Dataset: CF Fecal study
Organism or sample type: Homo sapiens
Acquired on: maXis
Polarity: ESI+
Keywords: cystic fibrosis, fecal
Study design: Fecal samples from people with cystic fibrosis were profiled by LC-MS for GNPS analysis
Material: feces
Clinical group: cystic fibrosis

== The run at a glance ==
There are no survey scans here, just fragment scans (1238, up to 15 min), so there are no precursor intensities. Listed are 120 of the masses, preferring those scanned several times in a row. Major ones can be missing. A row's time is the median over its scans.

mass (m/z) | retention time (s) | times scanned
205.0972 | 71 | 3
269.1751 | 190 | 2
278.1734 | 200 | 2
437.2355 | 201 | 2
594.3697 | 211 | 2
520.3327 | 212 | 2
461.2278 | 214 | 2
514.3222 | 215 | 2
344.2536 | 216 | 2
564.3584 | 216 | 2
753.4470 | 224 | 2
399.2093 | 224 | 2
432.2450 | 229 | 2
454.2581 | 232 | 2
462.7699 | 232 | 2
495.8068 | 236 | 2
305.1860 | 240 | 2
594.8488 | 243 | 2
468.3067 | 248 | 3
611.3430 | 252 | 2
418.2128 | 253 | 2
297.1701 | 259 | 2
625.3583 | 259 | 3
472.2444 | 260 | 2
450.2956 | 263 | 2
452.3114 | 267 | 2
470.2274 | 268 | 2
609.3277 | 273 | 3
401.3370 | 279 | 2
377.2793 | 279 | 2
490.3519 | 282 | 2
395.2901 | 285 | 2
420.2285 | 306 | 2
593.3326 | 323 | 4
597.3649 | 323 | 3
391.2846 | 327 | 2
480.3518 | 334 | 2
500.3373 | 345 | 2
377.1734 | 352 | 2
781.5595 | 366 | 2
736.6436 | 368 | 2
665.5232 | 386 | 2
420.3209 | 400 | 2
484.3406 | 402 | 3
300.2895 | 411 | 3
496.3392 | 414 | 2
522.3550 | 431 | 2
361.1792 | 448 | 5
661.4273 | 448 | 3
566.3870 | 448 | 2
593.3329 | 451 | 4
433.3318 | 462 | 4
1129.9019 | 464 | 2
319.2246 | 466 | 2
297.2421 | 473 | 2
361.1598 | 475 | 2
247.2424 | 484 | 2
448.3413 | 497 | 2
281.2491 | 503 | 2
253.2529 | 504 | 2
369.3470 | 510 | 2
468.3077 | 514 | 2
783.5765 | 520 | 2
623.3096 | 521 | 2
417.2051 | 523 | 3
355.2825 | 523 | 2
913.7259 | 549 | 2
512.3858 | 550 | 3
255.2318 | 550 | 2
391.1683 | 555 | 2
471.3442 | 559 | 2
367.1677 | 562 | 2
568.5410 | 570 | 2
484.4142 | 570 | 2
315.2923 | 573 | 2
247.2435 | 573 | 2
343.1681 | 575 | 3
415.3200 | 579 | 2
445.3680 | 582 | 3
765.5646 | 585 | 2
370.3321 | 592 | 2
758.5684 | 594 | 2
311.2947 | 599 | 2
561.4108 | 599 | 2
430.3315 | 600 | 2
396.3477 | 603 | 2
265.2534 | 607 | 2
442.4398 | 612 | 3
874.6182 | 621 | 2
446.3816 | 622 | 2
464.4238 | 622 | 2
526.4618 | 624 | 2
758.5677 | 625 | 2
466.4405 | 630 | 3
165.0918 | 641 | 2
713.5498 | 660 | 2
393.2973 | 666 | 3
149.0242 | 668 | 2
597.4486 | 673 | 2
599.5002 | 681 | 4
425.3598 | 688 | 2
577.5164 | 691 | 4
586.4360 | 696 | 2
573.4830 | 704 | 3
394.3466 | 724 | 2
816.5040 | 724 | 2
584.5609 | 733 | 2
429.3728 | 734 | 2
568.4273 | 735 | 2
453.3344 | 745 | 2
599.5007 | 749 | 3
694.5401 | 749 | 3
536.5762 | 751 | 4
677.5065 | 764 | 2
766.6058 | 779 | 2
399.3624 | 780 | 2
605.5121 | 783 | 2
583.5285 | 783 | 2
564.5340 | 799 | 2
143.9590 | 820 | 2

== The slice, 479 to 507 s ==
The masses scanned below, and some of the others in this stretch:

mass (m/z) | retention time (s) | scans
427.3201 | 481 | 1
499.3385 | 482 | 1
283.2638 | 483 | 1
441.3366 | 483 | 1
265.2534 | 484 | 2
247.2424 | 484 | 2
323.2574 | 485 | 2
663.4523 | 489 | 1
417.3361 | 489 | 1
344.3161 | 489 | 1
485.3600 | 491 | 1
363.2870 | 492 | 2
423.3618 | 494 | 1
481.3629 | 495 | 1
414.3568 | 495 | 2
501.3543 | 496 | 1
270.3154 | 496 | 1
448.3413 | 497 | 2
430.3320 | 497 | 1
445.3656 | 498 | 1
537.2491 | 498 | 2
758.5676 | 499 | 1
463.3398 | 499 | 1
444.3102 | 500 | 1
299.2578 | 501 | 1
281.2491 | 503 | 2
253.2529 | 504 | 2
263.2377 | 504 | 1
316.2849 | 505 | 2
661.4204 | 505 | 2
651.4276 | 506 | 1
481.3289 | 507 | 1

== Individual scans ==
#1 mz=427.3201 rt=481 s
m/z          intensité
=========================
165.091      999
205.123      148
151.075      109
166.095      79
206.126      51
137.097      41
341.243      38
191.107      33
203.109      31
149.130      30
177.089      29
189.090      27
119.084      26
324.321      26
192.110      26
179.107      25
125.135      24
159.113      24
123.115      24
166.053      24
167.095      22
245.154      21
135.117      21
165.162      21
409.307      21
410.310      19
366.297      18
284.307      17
Tentative composition C28H43O3+. Estimated probability 0.80.
Annotated peaks:
- 205.123 = C13H17O2+
- 165.091 = C10H13O2+
- 151.075 = C9H11O2+
- 137.097 = C9H13O+

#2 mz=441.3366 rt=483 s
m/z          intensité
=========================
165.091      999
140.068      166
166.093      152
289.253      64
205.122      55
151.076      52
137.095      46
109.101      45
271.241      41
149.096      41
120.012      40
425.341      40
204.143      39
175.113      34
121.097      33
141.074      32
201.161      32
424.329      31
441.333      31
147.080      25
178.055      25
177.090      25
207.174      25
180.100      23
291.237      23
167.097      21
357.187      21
Tentative composition C29H45O3+. Estimated probability 0.60.
Annotated peaks:
- 441.333 = C29H45O3+ (precursor)
- 289.253 = C20H33O+
- 271.241 = C20H31+
- 205.122 = C13H17O2+
- 165.091 = C10H13O2+
- 151.076 = C9H11O2+
- 149.096 = C10H13O+
- 137.095 = C9H13O+
- 109.101 = C8H13+
Possible structures for C29H44O3 [M+H]+ (probability):
- 42% 13'-hydroxy-alpha-tocotrienol, CC(=CCCC(C)=CCCC(C)=CCCC1(C)CCc2c(C)c(O)c(C)c(C)c2O1)CO
- 58% not listed

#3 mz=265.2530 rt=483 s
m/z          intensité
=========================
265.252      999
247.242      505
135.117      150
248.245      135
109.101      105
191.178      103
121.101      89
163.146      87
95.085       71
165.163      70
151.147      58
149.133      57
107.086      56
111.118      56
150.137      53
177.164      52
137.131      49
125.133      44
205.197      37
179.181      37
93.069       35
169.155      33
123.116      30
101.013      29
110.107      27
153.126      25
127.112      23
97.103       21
The ion is C18H33O+. Estimated probability 1.00.
Annotated peaks:
- 265.252 = C18H33O+ (precursor)
- 247.242 = C18H31+ loss of H2O
- 177.164 = C13H21+ loss of C5H12O
- 165.163 = C12H21+
- 149.133 = C11H17+
- 135.117 = C10H15+
- 127.112 = C8H15O+
- 121.101 = C9H13+
- 111.118 = C8H15+
- 109.101 = C8H13+
- 107.086 = C8H11+
- 95.085 = C7H11+
- 93.069 = C7H9+

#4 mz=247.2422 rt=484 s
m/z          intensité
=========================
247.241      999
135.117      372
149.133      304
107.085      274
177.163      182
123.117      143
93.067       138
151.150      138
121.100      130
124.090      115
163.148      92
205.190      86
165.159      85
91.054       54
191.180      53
The ion is C18H31+. Estimated probability 1.00.
Annotated peaks:
- 247.241 = C18H31+ (precursor)
- 191.180 = C14H23+ loss of C4H8
- 163.148 = C12H19+ loss of C6H12
- 149.133 = C11H17+ loss of C7H14
- 135.117 = C10H15+
- 123.117 = C9H15+
- 107.085 = C8H11+
- 91.054 = C7H7+

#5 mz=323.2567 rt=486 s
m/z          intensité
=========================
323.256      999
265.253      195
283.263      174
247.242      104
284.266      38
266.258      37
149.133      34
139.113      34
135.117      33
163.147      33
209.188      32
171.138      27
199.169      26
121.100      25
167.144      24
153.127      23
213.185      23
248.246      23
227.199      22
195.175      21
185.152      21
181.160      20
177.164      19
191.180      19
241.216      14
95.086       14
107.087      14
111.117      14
Tentative composition C18H36NaO3+. Estimated probability 0.85.
Annotated peaks:
- 323.256 = C18H36NaO3+ (precursor)
- 283.263 = C18H35O2+ loss of HNaO
- 265.253 = C18H33O+
- 247.242 = C18H31+
- 241.216 = C15H29O2+ loss of C3H7NaO
- 227.199 = C14H27O2+ loss of C4H9NaO
- 213.185 = C13H25O2+
- 209.188 = C12H26NaO+
- 199.169 = C12H23O2+
- 195.175 = C13H23O+
- 177.164 = C13H21+
- 171.138 = C10H19O2+
- 163.147 = C12H19+
- 153.127 = C10H17O+
- 149.133 = C11H17+
- 135.117 = C10H15+
- 121.100 = C9H13+
- 111.117 = C8H15+
- 95.086 = C7H11+

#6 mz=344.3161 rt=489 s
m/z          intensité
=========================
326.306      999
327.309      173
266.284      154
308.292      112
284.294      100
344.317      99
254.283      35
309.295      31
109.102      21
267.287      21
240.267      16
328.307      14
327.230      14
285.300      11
Likely the lipid Cer 20:0;O2 (C20H41NO3, [M+H]+). Estimated probability 0.89.
Annotated peaks:
- 344.317 = C20H42NO3+ (precursor)
- 326.306 = C20H40NO2+ loss of H2O
- 284.294 = C18H38NO+ loss of C2H4O2
- 266.284 = C18H36N+ loss of C2H6O3

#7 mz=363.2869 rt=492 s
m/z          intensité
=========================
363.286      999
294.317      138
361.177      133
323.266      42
Tentative composition C21H40NaO3+. This ion alone may not settle the call.

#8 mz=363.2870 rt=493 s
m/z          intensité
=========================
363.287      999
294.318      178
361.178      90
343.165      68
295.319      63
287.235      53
Tentative composition C21H40NaO3+. This ion alone may not settle the call.

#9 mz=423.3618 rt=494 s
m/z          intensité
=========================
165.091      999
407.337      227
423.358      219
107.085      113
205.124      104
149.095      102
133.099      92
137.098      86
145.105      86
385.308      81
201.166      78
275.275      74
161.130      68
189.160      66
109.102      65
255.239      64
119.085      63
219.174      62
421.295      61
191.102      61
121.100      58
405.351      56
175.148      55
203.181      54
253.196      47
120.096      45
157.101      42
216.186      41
The ion is C30H47O+. A better scan would help confirm this. Much of the strong signal is not assigned to this ion.

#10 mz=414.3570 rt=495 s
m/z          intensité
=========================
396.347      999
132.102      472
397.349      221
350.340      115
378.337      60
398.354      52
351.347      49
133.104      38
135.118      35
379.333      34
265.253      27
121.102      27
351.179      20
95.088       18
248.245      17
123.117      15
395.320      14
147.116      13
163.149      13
The ion is C24H48NO4+. Estimated probability 1.00.
Annotated peaks:
- 396.347 = C24H46NO3+ loss of H2O
- 378.337 = C24H44NO2+ loss of 2 H2O
- 350.340 = C23H44NO+ loss of CH2O2 + H2O
- 132.102 = C6H14NO2+

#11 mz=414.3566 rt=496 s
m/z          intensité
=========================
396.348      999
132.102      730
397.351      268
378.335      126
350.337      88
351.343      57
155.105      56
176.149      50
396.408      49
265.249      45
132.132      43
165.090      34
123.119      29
The ion is C24H48NO4+. Estimated probability 1.00. Likely class: Carboxylic acids and derivatives.
Annotated peaks:
- 396.348 = C24H46NO3+ loss of H2O
- 378.335 = C24H44NO2+ loss of 2 H2O
- 132.102 = C6H14NO2+

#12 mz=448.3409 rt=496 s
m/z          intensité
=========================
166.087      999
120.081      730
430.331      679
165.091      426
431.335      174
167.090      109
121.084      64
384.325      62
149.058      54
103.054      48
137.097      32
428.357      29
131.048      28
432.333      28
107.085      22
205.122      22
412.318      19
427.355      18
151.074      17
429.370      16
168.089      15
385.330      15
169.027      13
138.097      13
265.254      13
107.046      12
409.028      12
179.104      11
The ion is C27H46NO4+. Estimated probability 1.00.
Annotated peaks:
- 430.331 = C27H44NO3+ loss of H2O
- 384.325 = C26H42NO+ loss of CH2O2 + H2O
- 166.087 = C9H12NO2+
- 165.091 = C10H13O2+
- 120.081 = C8H10N+
- 103.054 = C8H7+

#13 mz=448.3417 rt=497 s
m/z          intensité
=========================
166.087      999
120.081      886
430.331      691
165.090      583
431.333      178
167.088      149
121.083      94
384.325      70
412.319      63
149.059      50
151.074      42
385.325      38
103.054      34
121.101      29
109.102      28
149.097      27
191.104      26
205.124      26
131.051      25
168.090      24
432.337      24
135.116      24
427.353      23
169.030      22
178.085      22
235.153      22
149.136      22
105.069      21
The ion is C27H46NO4+. Estimated probability 1.00.
Annotated peaks:
- 430.331 = C27H44NO3+ loss of H2O
- 412.319 = C27H42NO2+ loss of 2 H2O
- 384.325 = C26H42NO+ loss of CH2O2 + H2O
- 166.087 = C9H12NO2+
- 165.090 = C10H13O2+
- 120.081 = C8H10N+

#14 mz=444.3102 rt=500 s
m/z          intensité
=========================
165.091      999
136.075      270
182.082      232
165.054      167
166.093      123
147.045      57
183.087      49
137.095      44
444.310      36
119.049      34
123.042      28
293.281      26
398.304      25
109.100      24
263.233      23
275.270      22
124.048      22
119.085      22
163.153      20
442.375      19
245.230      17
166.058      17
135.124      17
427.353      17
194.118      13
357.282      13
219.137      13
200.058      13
[M+H]+ of C27H41NO4. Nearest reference: FA 18:2 amide of tyrosine; the fit is partial. Double-bond position and branching are not determined.
Annotated peaks:
- 444.310 = C27H42NO4+ (precursor)
- 398.304 = C26H40NO2+ loss of CH2O2
- 182.082 = C9H12NO3+
- 165.091 = C10H13O2+
- 165.054 = C9H9O3+
- 147.045 = C9H7O2+
- 136.075 = C8H10NO+
- 119.085 = C9H11+
- 119.049 = C8H7O+

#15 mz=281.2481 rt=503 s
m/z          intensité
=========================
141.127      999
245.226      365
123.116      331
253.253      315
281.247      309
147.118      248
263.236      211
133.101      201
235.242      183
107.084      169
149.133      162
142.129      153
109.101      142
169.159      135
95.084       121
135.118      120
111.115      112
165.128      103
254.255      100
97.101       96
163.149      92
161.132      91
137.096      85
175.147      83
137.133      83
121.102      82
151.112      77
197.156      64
The ion is C18H33O2+. Estimated probability 1.00.
Annotated peaks:
- 281.247 = C18H33O2+ (precursor)
- 263.236 = C18H31O+ loss of H2O
- 253.253 = C17H33O+ loss of CO
- 245.226 = C18H29+ loss of 2 H2O
- 235.242 = C17H31+ loss of CH2O2
- 169.159 = C11H21O+
- 165.128 = C11H17O+
- 163.149 = C12H19+
- 151.112 = C10H15O+
- 149.133 = C11H17+
- 147.118 = C11H15+
- 141.127 = C9H17O+
- 137.133 = C10H17+
- 137.096 = C9H13O+
- 135.118 = C10H15+
- 133.101 = C10H13+
- 123.116 = C9H15+
- 121.102 = C9H13+
- 109.101 = C8H13+
- 97.101 = C7H13+

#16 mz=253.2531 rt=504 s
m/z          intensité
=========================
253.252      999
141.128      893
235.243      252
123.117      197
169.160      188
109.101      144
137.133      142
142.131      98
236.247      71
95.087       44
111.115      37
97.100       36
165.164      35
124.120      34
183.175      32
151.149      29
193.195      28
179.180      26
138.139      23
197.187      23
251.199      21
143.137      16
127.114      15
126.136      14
The ion is C17H33O+. Estimated probability 1.00.
Annotated peaks:
- 253.252 = C17H33O+ (precursor)
- 235.243 = C17H31+ loss of H2O
- 141.128 = C9H17O+
- 137.133 = C10H17+
- 123.117 = C9H15+
- 109.101 = C8H13+

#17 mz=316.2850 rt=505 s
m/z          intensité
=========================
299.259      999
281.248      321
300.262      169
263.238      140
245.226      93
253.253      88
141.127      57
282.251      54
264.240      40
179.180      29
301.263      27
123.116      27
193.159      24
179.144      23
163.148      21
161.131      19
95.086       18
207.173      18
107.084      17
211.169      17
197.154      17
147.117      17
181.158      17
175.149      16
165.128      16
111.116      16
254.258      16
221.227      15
The ion is C18H38NO3+. Estimated probability 1.00.
Annotated peaks:
- 299.259 = C18H35O3+ loss of NH3
- 281.248 = C18H33O2+ loss of H2O + NH3
- 263.238 = C18H31O+ loss of 2 H2O + NH3
- 253.253 = C17H33O+ loss of CH5NO2
- 245.226 = C18H29+
- 141.127 = C9H17O+

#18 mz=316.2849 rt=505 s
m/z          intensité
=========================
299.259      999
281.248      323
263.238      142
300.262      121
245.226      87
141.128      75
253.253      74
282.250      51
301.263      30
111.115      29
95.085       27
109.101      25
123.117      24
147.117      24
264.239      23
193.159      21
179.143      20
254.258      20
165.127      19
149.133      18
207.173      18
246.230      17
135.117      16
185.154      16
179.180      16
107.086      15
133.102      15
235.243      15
The ion is C18H38NO3+. Estimated probability 1.00.
Annotated peaks:
- 299.259 = C18H35O3+ loss of NH3
- 281.248 = C18H33O2+ loss of H2O + NH3
- 263.238 = C18H31O+ loss of 2 H2O + NH3
- 253.253 = C17H33O+ loss of CH5NO2
- 245.226 = C18H29+
- 141.128 = C9H17O+

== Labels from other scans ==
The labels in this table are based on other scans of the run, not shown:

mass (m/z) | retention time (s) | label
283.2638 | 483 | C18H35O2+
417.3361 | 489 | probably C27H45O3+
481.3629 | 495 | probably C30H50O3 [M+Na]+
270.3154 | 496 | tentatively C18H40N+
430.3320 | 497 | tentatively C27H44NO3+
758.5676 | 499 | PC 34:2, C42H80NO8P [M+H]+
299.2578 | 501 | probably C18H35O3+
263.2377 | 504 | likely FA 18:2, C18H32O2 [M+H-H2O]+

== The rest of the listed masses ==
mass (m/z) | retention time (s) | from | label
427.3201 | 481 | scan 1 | tentatively C28H43O3+
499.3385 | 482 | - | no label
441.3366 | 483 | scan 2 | tentatively C29H45O3+
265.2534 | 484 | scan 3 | C18H33O+
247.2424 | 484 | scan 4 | C18H31+
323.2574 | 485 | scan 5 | tentatively C18H36NaO3+
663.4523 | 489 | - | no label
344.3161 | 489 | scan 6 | likely Cer 20:0;O2, C20H41NO3 [M+H]+
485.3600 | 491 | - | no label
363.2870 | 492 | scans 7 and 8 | tentatively C21H40NaO3+
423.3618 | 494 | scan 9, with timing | probably [M+H-2H2O]+ of the molecule that gives 481.3629 (C30H50O3)
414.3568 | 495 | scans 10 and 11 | C24H48NO4+
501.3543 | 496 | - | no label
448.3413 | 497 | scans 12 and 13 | C27H46NO4+
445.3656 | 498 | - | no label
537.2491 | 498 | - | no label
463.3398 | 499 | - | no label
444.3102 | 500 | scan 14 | tentatively FA 18:2 amide of tyrosine or an isomer, C27H41NO4 [M+H]+
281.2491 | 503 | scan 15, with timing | probably [M+H]+ of the molecule that gives 263.2377 (likely FA 18:2)
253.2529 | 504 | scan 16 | C17H33O+
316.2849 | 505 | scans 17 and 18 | C18H38NO3+
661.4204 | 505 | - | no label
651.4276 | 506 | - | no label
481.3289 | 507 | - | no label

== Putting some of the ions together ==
- At 495 s, 2 masses probably come from one molecule, C30H50O3: 481.3629 [M+Na]+ and 423.3618 [M+H-2H2O]+.
- At 504 s, 2 masses probably come from one molecule, likely FA 18:2 (C18H32O2): 263.2377 [M+H-H2O]+ and 281.2491 [M+H]+.